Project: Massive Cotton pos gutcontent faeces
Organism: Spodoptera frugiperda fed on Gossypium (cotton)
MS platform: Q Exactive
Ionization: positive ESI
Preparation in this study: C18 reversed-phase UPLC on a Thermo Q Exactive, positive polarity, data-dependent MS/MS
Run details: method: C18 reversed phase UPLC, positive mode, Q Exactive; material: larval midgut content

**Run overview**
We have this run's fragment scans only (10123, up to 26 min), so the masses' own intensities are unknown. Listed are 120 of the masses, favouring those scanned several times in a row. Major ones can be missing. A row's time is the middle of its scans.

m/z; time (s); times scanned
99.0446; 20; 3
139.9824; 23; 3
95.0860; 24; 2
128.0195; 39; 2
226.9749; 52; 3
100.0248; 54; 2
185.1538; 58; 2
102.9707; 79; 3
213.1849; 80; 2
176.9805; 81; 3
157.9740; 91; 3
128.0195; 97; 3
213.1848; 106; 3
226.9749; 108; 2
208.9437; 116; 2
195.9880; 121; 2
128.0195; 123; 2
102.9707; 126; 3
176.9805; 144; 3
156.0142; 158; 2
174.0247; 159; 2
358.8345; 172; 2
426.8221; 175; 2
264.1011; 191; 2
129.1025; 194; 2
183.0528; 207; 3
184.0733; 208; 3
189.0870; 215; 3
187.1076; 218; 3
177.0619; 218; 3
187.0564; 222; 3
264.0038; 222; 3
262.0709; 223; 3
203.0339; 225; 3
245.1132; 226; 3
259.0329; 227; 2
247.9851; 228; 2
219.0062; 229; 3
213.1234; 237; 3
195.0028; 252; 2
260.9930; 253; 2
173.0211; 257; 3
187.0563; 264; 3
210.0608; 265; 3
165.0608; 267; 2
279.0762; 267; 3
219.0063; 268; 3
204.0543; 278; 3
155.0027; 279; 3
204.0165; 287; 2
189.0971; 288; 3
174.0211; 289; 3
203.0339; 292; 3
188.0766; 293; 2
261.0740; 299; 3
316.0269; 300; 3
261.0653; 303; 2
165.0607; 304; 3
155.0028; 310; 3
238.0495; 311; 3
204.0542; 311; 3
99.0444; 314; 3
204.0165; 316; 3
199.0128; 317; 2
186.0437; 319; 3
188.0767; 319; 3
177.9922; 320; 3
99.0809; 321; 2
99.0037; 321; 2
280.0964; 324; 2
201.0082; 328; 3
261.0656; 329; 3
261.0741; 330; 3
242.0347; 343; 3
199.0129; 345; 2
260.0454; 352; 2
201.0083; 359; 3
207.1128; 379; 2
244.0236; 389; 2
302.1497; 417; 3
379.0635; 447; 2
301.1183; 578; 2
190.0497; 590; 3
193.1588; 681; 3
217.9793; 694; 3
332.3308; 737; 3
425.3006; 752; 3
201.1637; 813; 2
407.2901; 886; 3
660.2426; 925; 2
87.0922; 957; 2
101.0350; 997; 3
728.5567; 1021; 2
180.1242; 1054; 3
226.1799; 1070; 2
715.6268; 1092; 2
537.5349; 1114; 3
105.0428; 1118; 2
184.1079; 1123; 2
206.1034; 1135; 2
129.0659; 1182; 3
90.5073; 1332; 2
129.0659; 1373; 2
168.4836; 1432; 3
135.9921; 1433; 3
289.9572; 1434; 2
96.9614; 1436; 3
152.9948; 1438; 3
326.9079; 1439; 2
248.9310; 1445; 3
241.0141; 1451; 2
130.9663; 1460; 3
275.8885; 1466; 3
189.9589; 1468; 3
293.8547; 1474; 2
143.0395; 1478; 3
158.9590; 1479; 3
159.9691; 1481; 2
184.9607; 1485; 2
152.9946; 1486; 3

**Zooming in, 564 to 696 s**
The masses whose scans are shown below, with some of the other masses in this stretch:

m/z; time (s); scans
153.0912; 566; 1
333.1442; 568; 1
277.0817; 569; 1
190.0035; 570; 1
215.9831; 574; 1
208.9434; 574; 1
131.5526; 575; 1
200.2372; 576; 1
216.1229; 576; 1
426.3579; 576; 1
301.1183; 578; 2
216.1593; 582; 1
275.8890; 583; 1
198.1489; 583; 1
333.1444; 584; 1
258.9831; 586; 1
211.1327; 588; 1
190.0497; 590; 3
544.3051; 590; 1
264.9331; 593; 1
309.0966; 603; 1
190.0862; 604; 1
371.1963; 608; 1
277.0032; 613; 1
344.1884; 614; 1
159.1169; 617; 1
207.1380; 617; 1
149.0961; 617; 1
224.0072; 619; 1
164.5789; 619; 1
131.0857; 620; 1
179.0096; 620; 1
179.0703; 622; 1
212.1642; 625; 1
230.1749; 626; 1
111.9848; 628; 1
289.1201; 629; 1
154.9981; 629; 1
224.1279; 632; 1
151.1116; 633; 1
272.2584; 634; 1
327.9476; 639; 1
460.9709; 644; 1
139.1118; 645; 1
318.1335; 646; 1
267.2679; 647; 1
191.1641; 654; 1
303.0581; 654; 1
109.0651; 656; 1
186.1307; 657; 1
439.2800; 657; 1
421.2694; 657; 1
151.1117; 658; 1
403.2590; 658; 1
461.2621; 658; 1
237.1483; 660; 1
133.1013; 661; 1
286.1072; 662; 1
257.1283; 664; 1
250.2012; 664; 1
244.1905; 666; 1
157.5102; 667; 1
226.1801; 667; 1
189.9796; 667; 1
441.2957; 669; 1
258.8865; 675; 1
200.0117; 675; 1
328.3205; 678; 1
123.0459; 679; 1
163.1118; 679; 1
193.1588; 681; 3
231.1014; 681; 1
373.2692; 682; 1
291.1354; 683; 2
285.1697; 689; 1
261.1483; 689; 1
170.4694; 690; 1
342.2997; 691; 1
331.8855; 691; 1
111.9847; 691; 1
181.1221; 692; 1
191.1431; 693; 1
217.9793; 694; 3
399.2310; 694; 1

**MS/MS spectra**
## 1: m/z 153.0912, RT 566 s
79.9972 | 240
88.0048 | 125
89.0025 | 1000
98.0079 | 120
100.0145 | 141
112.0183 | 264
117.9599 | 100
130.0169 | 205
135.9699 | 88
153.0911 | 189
Ion formula probably C9H13O2+. Some main peaks are unassigned, so the spectrum may be mixed.

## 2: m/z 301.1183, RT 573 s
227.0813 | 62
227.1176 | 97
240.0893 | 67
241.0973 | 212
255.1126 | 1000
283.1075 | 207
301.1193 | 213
Ion C16H17N2O4+, likely [M+H]+ of C16H16N2O4; structure open.
Candidates for C16H16N2O4 [M+H]+, with the chance of each:
- C=CC1=C(C)C(=CC2=C(C)C(=CCC(=O)O)C(=O)N2)NC1=O (in silico) 0.05
- C=CC1=C(C)C(=O)NC1=CC1=C(C)C(=CCC(=O)O)C(=O)N1 (in silico) 0.05
- none of these 0.90
Peak formulas, by exact mass:
- 227.0813: C13H11N2O2+
- 227.1176: C14H15N2O+
- 241.0973: C14H13N2O2+
- 255.1126: C15H15N2O2+
- 301.1193: C16H17N2O4+ (precursor)

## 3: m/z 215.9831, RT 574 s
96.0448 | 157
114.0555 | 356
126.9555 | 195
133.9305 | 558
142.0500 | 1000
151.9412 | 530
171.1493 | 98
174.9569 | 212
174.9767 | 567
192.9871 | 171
Likely inorganic or metal-containing ion. This scan alone may not settle the call.

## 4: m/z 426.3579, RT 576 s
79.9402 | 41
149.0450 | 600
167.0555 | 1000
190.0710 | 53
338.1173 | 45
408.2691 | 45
Likely siloxane background ion.

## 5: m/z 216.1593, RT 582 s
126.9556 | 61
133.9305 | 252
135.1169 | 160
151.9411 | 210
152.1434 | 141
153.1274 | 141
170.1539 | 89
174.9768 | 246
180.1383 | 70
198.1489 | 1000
Ion C11H22NO3+, likely [M+H]+ of C11H21NO3; structure open.
Candidates for C11H21NO3 [M+H]+, with the chance of each:
- 11-amino-11-oxoundecanoic acid, NC(=O)CCCCCCCCCC(=O)O (in silico) 0.12
- none of these 0.88
Peak formulas, by exact mass:
- 135.1169: C10H15+
- 152.1434: C10H18N+
- 153.1274: C10H17O+
- 170.1539: C10H20NO+
- 180.1383: C11H18NO+
- 198.1489: C11H20NO2+

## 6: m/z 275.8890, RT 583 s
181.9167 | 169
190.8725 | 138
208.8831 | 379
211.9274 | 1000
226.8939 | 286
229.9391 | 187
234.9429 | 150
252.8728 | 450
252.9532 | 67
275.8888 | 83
Likely inorganic or metal-containing ion.

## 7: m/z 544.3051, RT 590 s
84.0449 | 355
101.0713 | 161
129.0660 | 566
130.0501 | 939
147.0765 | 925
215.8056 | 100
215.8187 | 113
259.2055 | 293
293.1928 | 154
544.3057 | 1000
Fragments with one fitting formula: 147.0765 C5H11N2O3+, 130.0501 C5H8NO3+, 129.0660 C5H9N2O2+, 101.0713 C4H9N2O+, 84.0449 C4H6NO+. Possible markers: 84.0449 (glutamate or glutamine fragment). Ranked ion formulas (unconfirmed): C26H46N3O7S+ 0.15.

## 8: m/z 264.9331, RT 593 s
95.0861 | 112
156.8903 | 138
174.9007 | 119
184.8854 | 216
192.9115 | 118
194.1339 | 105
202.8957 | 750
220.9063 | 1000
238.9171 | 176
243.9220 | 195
Likely inorganic or metal-containing ion. This scan alone may not settle the call.

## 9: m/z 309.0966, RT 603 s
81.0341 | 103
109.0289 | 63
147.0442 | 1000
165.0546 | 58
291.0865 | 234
Composition C15H17O7+; not identified further. Class: Cinnamic acids and derivatives.
Peak formulas, by exact mass:
- 81.0341: C5H5O+
- 109.0289: C6H5O2+
- 147.0442: C9H7O2+
- 165.0546: C9H9O3+
- 291.0865: C15H15O6+

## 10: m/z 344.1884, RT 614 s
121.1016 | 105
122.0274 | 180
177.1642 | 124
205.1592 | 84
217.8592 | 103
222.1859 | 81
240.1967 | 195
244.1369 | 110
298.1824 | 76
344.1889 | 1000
Ion formula probably C17H30NO4S+.
Peak formulas, by exact mass:
- 121.1016: C9H13+
- 122.0274: C3H8NO2S+
- 177.1642: C13H21+
- 205.1592: C14H21O+
- 222.1859: C14H24NO+
- 240.1967: C14H26NO2+
- 244.1369: C12H22NO2S+
- 344.1889: C17H30NO4S+ (precursor)

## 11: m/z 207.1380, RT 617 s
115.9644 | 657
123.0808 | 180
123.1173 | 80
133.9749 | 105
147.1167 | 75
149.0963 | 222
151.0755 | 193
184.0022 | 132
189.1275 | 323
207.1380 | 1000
Composition C13H19O2+; not identified further.
Peak formulas, by exact mass:
- 123.0808: C8H11O+
- 123.1173: C9H15+
- 147.1167: C11H15+
- 149.0963: C10H13O+
- 151.0755: C9H11O2+
- 189.1275: C13H17O+
- 207.1380: C13H19O2+ (precursor)

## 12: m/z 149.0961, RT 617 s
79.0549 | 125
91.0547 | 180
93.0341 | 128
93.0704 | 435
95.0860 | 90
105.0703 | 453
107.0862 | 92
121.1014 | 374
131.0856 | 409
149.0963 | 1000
Composition C10H13O+; not identified further.
Peak formulas, by exact mass:
- 79.0549: C6H7+
- 91.0547: C7H7+
- 93.0341: C6H5O+
- 93.0704: C7H9+
- 95.0860: C7H11+
- 105.0703: C8H9+
- 107.0862: C8H11+
- 121.1014: C9H13+
- 131.0856: C10H11+
- 149.0963: C10H13O+ (precursor)

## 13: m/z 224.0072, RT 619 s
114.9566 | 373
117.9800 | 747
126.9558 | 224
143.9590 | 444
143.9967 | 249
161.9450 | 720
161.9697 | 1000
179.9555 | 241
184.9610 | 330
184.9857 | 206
Likely inorganic or metal-containing ion.

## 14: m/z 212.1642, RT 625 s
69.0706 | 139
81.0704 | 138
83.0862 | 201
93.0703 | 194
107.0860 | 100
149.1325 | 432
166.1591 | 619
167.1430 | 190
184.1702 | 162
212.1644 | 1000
Composition C12H22NO2+; not identified further.
Peak formulas, by exact mass:
- 69.0706: C5H9+
- 81.0704: C6H9+
- 83.0862: C6H11+
- 93.0703: C7H9+
- 107.0860: C8H11+
- 149.1325: C11H17+
- 166.1591: C11H20N+
- 167.1430: C11H19O+
- 184.1702: C11H22NO+
- 212.1644: C12H22NO2+ (precursor)

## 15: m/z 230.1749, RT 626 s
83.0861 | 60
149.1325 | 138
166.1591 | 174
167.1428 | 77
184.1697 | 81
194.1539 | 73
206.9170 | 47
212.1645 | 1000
Ion C12H24NO3+, likely [M+H]+ of C12H23NO3; structure open. Class: Fatty Acyls.
Candidates for C12H23NO3 [M+H]+, with the chance of each:
- 12-amino-12-oxododecanoic acid, NC(=O)CCCCCCCCCCC(=O)O (in silico) 0.21
- none of these 0.79
Peak formulas, by exact mass:
- 83.0861: C6H11+
- 149.1325: C11H17+
- 166.1591: C11H20N+
- 167.1428: C11H19O+
- 184.1697: C11H22NO+
- 194.1539: C12H20NO+
- 212.1645: C12H22NO2+

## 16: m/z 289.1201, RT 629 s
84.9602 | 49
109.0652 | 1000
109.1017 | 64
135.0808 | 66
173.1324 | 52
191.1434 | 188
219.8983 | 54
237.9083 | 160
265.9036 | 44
Neutral losses: H3PO4 to 191.1434. Fragments with one fitting formula: 135.0808 C9H11O+, 109.1017 C8H13+, 109.0652 C7H9O+. Ranked ion formulas (unconfirmed): C13H22O5P+ 0.33.

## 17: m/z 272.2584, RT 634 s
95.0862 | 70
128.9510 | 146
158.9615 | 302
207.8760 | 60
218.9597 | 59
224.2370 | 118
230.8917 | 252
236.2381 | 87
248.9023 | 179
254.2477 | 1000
Composition C16H34NO2+; not identified further.
Peak formulas, by exact mass:
- 95.0862: C7H11+
- 236.2381: C16H30N+
- 254.2477: C16H32NO+

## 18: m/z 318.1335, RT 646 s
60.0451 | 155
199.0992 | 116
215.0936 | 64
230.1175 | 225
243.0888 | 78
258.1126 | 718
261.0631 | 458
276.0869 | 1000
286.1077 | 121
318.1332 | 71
Ion formula probably C17H20NO5+.
Peak formulas, by exact mass:
- 60.0451: C2H6NO+
- 199.0992: C13H13NO+•
- 230.1175: C14H16NO2+
- 258.1126: C15H16NO3+
- 261.0631: C13H11NO5+•
- 276.0869: C14H14NO5+
- 286.1077: C16H16NO4+
- 318.1332: C17H20NO5+ (precursor)

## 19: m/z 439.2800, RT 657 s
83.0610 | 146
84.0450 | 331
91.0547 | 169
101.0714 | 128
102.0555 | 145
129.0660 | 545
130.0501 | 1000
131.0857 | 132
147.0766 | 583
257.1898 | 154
Composition C23H39N2O6+; not identified further. Class: Carboxylic acids and derivatives.
Peak formulas, by exact mass:
- 83.0610: C4H7N2+
- 84.0450: C4H6NO+
- 91.0547: C7H7+
- 101.0714: C4H9N2O+
- 102.0555: C4H8NO2+
- 129.0660: C5H9N2O2+
- 130.0501: C5H8NO3+
- 131.0857: C10H11+
- 147.0766: C5H11N2O3+
- 257.1898: C18H25O+

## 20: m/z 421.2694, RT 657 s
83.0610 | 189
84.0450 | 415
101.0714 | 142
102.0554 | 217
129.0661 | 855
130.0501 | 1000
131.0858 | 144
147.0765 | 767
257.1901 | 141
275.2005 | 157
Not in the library, but it fragments like FA 18:3 amide of glutamine offset by +13.9793 = +O -H2. Formula C23H36N2O5, [M+H]+. Suggests CH2 oxidized to a carbonyl. The scaffold is a hypothesis.
Peak formulas, by exact mass:
- 83.0610: C4H7N2+
- 84.0450: C4H6NO+
- 101.0714: C4H9N2O+
- 102.0554: C4H8NO2+
- 129.0661: C5H9N2O2+
- 130.0501: C5H8NO3+
- 131.0858: C10H11+
- 147.0765: C5H11N2O3+
- 257.1901: C18H25O+
- 275.2005: C18H27O2+

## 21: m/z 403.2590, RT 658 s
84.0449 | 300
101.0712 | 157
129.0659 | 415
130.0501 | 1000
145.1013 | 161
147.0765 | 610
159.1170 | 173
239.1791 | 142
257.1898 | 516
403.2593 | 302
Comes out with scan 20, and the two masses fit one molecule, C23H36N2O5, as [M+H]+ there and [M+H-H2O]+ here. That would make the ion C23H35N2O4+.
Peak formulas, by exact mass:
- 84.0449: C4H6NO+
- 101.0712: C4H9N2O+
- 129.0659: C5H9N2O2+
- 130.0501: C5H8NO3+
- 145.1013: C11H13+
- 147.0765: C5H11N2O3+
- 159.1170: C12H15+
- 257.1898: C18H25O+
- 403.2593: C23H35N2O4+ (precursor)

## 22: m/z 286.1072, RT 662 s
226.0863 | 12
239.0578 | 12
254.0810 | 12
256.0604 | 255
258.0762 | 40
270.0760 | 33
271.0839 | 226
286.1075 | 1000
Ion C16H16NO4+, likely [M+H]+ of C16H15NO4; structure open.
Candidates for C16H15NO4 [M+H]+, with the chance of each:
- COc1cc2oc(=O)c3c(c2c2nc(C)oc12)CCCC3 0.10
- none of these 0.90
Peak formulas, by exact mass:
- 226.0863: C14H12NO2+
- 254.0810: C15H12NO3+
- 256.0604: C14H10NO4+
- 258.0762: C14H12NO4+
- 270.0760: C15H12NO4+
- 271.0839: C15H13NO4+•
- 286.1075: C16H16NO4+ (precursor)

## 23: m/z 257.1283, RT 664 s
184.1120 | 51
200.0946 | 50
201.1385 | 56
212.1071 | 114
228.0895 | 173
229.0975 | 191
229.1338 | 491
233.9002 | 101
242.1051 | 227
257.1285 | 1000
Composition C15H17N2O2+; not identified further.
Peak formulas, by exact mass:
- 184.1120: C13H14N+
- 200.0946: C12H12N2O+•
- 201.1385: C13H17N2+
- 212.1071: C14H14NO+
- 228.0895: C13H12N2O2+•
- 229.0975: C13H13N2O2+
- 229.1338: C14H17N2O+
- 242.1051: C14H14N2O2+•
- 257.1285: C15H17N2O2+ (precursor)

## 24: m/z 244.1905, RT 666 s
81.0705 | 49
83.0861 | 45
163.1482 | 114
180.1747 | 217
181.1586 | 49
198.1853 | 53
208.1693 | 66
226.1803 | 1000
Ion C13H26NO3+, likely [M+H]+ of C13H25NO3; structure open. Class: Fatty Acyls.
Candidates for C13H25NO3 [M+H]+, with the chance of each:
- 13-amino-13-oxotridecanoic acid, NC(=O)CCCCCCCCCCCC(=O)O (in silico) 0.21
- none of these 0.79
Peak formulas, by exact mass:
- 81.0705: C6H9+
- 83.0861: C6H11+
- 163.1482: C12H19+
- 180.1747: C12H22N+
- 181.1586: C12H21O+
- 198.1853: C12H24NO+
- 226.1803: C13H24NO2+

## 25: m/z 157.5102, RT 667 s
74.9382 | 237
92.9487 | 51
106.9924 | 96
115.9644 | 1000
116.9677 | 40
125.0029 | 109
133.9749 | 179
Likely inorganic or metal-containing ion.

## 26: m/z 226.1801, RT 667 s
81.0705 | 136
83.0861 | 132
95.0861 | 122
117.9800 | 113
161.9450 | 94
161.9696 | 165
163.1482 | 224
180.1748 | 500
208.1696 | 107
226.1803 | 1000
Comes out with scan 24, and together they fit one molecule, C13H25NO3, as [M+H]+ there and [M+H-H2O]+ here. So this ion is probably C13H24NO2+.
Candidates, with the chance of each:
- 13-amino-13-oxotridecanoic acid, NC(=O)CCCCCCCCCCCC(=O)O as [M+H-H2O]+ (in silico) 0.09
- azacyclotetradecane-2,14-dione, O=C1CCCCCCCCCCCC(=O)N1 as [M+H]+ 0.05
- none of these 0.86
Peak formulas, by exact mass:
- 81.0705: C6H9+
- 83.0861: C6H11+
- 95.0861: C7H11+
- 163.1482: C12H19+
- 180.1748: C12H22N+
- 208.1696: C13H22NO+
- 226.1803: C13H24NO2+ (precursor)

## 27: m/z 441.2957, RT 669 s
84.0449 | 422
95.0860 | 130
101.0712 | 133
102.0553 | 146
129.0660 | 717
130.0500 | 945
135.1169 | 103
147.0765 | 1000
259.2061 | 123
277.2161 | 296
Ion C23H41N2O6+, likely [M+H]+ of C23H40N2O6; structure open. Class: Carboxylic acids and derivatives.
Peak formulas, by exact mass:
- 84.0449: C4H6NO+
- 95.0860: C7H11+
- 101.0712: C4H9N2O+
- 102.0553: C4H8NO2+
- 129.0660: C5H9N2O2+
- 130.0500: C5H8NO3+
- 135.1169: C10H15+
- 147.0765: C5H11N2O3+
- 259.2061: C18H27O+
- 277.2161: C18H29O2+

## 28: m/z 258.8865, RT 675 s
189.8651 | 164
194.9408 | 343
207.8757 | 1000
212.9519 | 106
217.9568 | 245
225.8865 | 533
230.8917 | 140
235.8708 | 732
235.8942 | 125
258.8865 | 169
Reads as iron adduct ion (Fe2C4H5NO5+).

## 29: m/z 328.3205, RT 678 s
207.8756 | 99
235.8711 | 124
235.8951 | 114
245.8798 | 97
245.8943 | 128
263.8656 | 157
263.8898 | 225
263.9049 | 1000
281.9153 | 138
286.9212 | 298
No confident match or formula.

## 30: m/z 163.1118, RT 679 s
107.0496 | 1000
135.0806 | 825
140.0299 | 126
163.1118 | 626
Composition C11H15O+; not identified further.
Peak formulas, by exact mass:
- 107.0496: C7H7O+
- 135.0806: C9H11O+
- 163.1118: C11H15O+ (precursor)

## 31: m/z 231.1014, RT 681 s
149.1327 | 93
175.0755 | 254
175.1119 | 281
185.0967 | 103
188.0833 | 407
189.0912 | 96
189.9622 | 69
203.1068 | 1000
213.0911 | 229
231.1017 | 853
Composition C14H15O3+; not identified further.
Peak formulas, by exact mass:
- 175.0755: C11H11O2+
- 175.1119: C12H15O+
- 185.0967: C13H13O+
- 188.0833: C12H12O2+•
- 189.0912: C12H13O2+
- 203.1068: C13H15O2+
- 213.0911: C14H13O2+
- 231.1017: C14H15O3+ (precursor)

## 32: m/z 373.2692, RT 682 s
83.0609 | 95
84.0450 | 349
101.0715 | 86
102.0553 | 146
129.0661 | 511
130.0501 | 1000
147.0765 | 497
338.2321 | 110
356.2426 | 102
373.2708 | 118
Ion C19H37N2O5+, likely [M+H]+ of C19H36N2O5; structure open. Class: Carboxylic acids and derivatives.
Candidates for C19H36N2O5 [M+H]+, with the chance of each:
- 3-hydroxytetradecanoyl glutamine, CCCCCCCCCCCC(O)CC(=O)NC(CCC(N)=O)C(=O)O (in silico) 0.12
- none of these 0.88
Peak formulas, by exact mass:
- 83.0609: C4H7N2+
- 84.0450: C4H6NO+
- 101.0715: C4H9N2O+
- 102.0553: C4H8NO2+
- 129.0661: C5H9N2O2+
- 130.0501: C5H8NO3+
- 147.0765: C5H11N2O3+
- 373.2708: C19H37N2O5+ (precursor)

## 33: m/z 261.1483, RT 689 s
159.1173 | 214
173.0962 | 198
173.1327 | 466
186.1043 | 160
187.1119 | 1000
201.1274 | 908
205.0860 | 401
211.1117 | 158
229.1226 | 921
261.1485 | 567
Composition C16H21O3+; not identified further. Class: Prenol lipids.
Peak formulas, by exact mass:
- 159.1173: C12H15+
- 173.0962: C12H13O+
- 173.1327: C13H17+
- 186.1043: C13H14O+•
- 187.1119: C13H15O+
- 201.1274: C14H17O+
- 205.0860: C12H13O3+
- 211.1117: C15H15O+
- 229.1226: C15H17O2+
- 261.1485: C16H21O3+ (precursor)

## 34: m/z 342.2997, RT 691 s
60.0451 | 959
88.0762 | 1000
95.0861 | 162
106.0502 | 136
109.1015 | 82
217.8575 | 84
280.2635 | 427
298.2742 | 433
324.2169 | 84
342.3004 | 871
Ion formula probably C20H40NO3+.
Peak formulas, by exact mass:
- 60.0451: C2H6NO+
- 88.0762: C4H10NO+
- 95.0861: C7H11+
- 106.0502: C3H8NO3+
- 109.1015: C8H13+
- 280.2635: C18H34NO+
- 298.2742: C18H36NO2+
- 342.3004: C20H40NO3+ (precursor)

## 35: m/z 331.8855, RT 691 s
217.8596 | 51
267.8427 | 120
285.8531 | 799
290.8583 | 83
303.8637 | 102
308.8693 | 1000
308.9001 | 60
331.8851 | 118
Likely inorganic or metal-containing ion.

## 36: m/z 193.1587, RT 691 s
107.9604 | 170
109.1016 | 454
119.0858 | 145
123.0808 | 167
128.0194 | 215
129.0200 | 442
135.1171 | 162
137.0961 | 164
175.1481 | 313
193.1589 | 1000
Composition C13H21O+; not identified further.
Candidates for C13H20O [M+H]+, with the chance of each:
- 1-(6,6-dimethylcyclohexen-1-yl)-2-methylbut-2-en-1-one, CC=C(C)C(=O)C1=CCCCC1(C)C 0.05
- Ionone, CC(=O)C=CC1C(C)=CCCC1(C)C 0.05
- CC(C)=CC(=O)C1CC=C(C)C1(C)C 0.04
- 1-(3,3-dimethylcyclohexen-1-yl)-2-methylbut-2-en-1-one, CC=C(C)C(=O)C1=CC(C)(C)CCC1 0.03
- none of these 0.83
Peak formulas, by exact mass:
- 109.1016: C8H13+
- 119.0858: C9H11+
- 123.0808: C8H11O+
- 135.1171: C10H15+
- 137.0961: C9H13O+
- 175.1481: C13H19+
- 193.1589: C13H21O+ (precursor)

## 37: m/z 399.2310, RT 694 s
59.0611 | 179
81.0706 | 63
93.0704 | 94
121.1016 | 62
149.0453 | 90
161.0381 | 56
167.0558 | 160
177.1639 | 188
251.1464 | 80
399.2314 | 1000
Fragments with one fitting formula: 121.1016 C9H13+, 93.0704 C7H9+, 81.0706 C6H9+, 59.0611 C2H7N2+.

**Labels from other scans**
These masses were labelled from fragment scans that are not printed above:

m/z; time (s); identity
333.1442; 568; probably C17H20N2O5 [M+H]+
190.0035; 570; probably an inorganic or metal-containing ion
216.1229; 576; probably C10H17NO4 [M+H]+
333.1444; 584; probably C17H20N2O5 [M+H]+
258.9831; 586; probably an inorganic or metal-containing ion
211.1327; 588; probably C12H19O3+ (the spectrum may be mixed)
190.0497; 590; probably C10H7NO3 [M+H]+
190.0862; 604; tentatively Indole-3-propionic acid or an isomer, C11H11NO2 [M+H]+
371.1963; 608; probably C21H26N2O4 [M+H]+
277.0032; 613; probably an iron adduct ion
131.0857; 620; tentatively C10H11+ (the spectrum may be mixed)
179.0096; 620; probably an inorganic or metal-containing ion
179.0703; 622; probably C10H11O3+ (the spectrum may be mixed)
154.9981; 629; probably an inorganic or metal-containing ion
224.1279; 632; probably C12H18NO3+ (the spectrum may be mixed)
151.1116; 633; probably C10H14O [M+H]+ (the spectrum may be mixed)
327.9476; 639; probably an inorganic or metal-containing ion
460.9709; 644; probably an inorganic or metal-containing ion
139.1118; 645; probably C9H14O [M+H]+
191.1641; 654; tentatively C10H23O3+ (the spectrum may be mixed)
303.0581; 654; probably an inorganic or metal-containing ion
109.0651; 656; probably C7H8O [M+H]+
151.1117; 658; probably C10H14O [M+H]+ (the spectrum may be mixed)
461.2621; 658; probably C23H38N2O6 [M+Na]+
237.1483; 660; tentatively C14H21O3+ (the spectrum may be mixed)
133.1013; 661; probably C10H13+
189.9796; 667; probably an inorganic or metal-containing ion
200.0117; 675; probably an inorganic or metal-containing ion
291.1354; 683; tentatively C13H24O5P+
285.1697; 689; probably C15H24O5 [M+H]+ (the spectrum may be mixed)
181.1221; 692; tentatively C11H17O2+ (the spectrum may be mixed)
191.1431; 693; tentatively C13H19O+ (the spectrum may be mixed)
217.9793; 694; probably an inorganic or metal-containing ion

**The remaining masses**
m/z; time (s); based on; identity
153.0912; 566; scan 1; tentatively C9H13O2+ (the spectrum may be mixed)
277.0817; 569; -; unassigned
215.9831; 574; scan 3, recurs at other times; probably an inorganic or metal-containing ion (perhaps background, or a peak's tail)
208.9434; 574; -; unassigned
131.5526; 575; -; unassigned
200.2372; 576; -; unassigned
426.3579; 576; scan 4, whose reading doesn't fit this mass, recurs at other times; unassigned (perhaps background, or a peak's tail)
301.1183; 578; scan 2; probably C16H16N2O4 [M+H]+
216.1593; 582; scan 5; probably C11H21NO3 [M+H]+
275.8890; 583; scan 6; probably an inorganic or metal-containing ion
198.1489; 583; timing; probably [M+H-H2O]+ of the molecule that gives 216.1593 (C11H21NO3)
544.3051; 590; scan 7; unassigned
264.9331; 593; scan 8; probably an inorganic or metal-containing ion
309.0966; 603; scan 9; C15H17O7+
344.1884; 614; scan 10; tentatively C17H30NO4S+
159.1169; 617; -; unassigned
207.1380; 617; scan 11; C13H19O2+
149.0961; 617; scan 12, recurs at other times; C10H13O+ (perhaps background, or a peak's tail)
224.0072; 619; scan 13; probably an inorganic or metal-containing ion
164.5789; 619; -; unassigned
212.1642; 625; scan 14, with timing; probably [M+H-H2O]+ of the molecule that gives 230.1749 (C12H23NO3)
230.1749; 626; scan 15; probably C12H23NO3 [M+H]+
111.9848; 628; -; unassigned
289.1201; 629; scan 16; unassigned
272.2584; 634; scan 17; C16H34NO2+
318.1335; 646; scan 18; tentatively C17H20NO5+
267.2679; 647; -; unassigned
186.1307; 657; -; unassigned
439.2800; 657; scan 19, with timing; probably [M+H]+ of the molecule that gives 461.2621 (C23H38N2O6)
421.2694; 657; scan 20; probably C23H36N2O5 [M+H]+
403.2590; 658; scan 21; C23H35N2O4+
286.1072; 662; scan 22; probably C16H15NO4 [M+H]+
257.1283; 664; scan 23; C15H17N2O2+
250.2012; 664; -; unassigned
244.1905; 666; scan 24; probably C13H25NO3 [M+H]+
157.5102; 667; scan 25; probably an inorganic or metal-containing ion
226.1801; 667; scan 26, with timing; probably [M+H-H2O]+ of the molecule that gives 244.1905 (C13H25NO3)
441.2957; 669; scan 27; probably C23H40N2O6 [M+H]+
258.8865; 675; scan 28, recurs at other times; probably an iron adduct ion (perhaps background, or a peak's tail)
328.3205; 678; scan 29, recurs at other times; unassigned (perhaps background, or a peak's tail)
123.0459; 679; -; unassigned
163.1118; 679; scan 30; C11H15O+
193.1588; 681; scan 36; C13H21O+
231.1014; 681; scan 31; C14H15O3+
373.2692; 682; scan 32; probably C19H36N2O5 [M+H]+
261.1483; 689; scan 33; C16H21O3+
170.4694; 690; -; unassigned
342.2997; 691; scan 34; tentatively C20H40NO3+
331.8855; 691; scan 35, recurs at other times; probably an inorganic or metal-containing ion (perhaps background, or a peak's tail)
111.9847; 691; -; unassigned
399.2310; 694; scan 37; unassigned

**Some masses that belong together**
- At 582 s, 2 masses probably come from one molecule, C11H21NO3: 216.1593 [M+H]+ and 198.1489 [M+H-H2O]+.
- At 626 s, 2 masses probably come from one molecule, C12H23NO3: 230.1749 [M+H]+ and 212.1642 [M+H-H2O]+.
- At 658 s, 2 masses probably come from one molecule, C23H38N2O6: 461.2621 [M+Na]+ and 439.2800 [M+H]+.
- At 666 s, 2 masses probably come from one molecule, C13H25NO3: 244.1905 [M+H]+ and 226.1801 [M+H-H2O]+.